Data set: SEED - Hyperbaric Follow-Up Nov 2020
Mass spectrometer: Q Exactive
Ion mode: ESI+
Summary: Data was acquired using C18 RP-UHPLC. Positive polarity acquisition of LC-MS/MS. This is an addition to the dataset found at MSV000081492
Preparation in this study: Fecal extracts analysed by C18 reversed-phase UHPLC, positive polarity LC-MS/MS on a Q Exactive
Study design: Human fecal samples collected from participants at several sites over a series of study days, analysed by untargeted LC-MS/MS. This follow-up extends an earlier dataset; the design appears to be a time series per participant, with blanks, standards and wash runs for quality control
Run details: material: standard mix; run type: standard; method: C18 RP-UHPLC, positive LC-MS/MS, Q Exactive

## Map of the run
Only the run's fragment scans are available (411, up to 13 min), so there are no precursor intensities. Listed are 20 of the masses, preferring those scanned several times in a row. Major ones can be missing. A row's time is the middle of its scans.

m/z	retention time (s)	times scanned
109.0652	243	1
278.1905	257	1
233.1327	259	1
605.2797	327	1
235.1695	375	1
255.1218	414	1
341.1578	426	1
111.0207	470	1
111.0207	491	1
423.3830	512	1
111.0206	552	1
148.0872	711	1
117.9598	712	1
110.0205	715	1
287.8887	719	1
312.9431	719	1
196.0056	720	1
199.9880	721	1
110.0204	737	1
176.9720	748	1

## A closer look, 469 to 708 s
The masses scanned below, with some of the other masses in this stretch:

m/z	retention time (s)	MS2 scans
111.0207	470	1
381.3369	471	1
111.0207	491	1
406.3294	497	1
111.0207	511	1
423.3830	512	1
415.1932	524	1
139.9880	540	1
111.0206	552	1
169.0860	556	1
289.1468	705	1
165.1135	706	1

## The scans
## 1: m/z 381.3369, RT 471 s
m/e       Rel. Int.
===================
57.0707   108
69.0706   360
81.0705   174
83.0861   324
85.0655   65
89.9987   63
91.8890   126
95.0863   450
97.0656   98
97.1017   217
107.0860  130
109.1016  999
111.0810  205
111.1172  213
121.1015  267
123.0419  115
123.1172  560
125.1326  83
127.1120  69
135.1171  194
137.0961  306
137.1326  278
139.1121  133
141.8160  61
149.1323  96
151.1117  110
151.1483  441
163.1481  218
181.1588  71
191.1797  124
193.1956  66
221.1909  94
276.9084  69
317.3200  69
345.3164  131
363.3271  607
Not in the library, but it fragments like FA 22:1 offset by +42.0106 = +C2H2O. So [M+H]+ of C24H44O3. The formula is firmer than the structure.
Fragment ions:
57.0707 C4H9+
69.0706 C5H9+
81.0705 C6H9+
83.0861 C6H11+
85.0655 C5H9O+
95.0863 C7H11+
97.0656 C6H9O+
97.1017 C7H13+
107.0860 C8H11+
109.1016 C8H13+
111.0810 C7H11O+
111.1172 C8H15+
121.1015 C9H13+
123.1172 C9H15+
125.1326 C9H17+
127.1120 C8H15O+
135.1171 C10H15+
137.0961 C9H13O+
137.1326 C10H17+
139.1121 C9H15O+
149.1323 C11H17+
151.1117 C10H15O+
151.1483 C11H19+
163.1481 C12H19+
191.1797 C14H23+
221.1909 C15H25O+
345.3164 C24H41O+
363.3271 C24H43O2+

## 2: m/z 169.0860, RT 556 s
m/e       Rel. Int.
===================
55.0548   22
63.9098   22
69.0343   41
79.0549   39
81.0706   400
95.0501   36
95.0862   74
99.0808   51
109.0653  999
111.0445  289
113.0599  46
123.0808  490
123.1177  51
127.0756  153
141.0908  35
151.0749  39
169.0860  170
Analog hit: Vanylglycol | COc1cc(C(O)CO)ccc1O | [M+H-H2O]+ | delta +2.0157 | +H2. That gives C9H13O3+. The scaffold is a hypothesis.
Fragment ions:
55.0548 C4H7+
79.0549 C6H7+
81.0706 C6H9+
95.0501 C6H7O+
109.0653 C7H9O+
111.0445 C6H7O2+
113.0599 C6H9O2+
127.0756 C7H11O2+
151.0749 C9H11O2+
169.0860 C9H13O3+ (precursor)

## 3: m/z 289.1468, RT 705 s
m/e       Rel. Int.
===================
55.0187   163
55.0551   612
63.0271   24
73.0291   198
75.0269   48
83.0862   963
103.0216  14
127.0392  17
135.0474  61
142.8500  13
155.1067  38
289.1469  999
Ion C14H25O4S+, likely [M]+ of C14H25O4S; structure open. (p = 0.96).
Fragment ions:
55.0187 C3H3O+
55.0551 C4H7+
73.0291 C3H5O2+
75.0269 C3H7S+
83.0862 C6H11+
135.0474 C5H11O2S+
289.1469 C14H25O4S+ (precursor)
Candidates for C14H25O4S [M]+, with the chance of each:
C=CC(=O)OCCCCCCOC(=O)CC[S+](C)C (in silico) 21%
not listed 79%

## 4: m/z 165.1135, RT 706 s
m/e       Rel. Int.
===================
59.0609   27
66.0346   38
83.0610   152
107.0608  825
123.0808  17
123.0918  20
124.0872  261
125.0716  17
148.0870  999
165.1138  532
Ion formula C8H13N4+; adduct and structure open. (p = 1.00).
Fragment ions:
83.0610 C4H7N2+
107.0608 C6H7N2+
124.0872 C6H10N3+
148.0870 C8H10N3+
165.1138 C8H13N4+ (precursor)

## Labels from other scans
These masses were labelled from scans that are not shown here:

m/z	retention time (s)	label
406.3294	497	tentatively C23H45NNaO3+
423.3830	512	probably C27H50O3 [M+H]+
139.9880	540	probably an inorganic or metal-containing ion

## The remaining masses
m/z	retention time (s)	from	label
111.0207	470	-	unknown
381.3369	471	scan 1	probably C24H44O3 [M+H]+
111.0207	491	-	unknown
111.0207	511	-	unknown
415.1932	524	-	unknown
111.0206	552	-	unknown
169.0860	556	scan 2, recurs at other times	C9H13O3+ (perhaps background, or a peak's tail)
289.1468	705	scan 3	probably C14H25O4S [M]+
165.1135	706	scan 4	C8H13N4+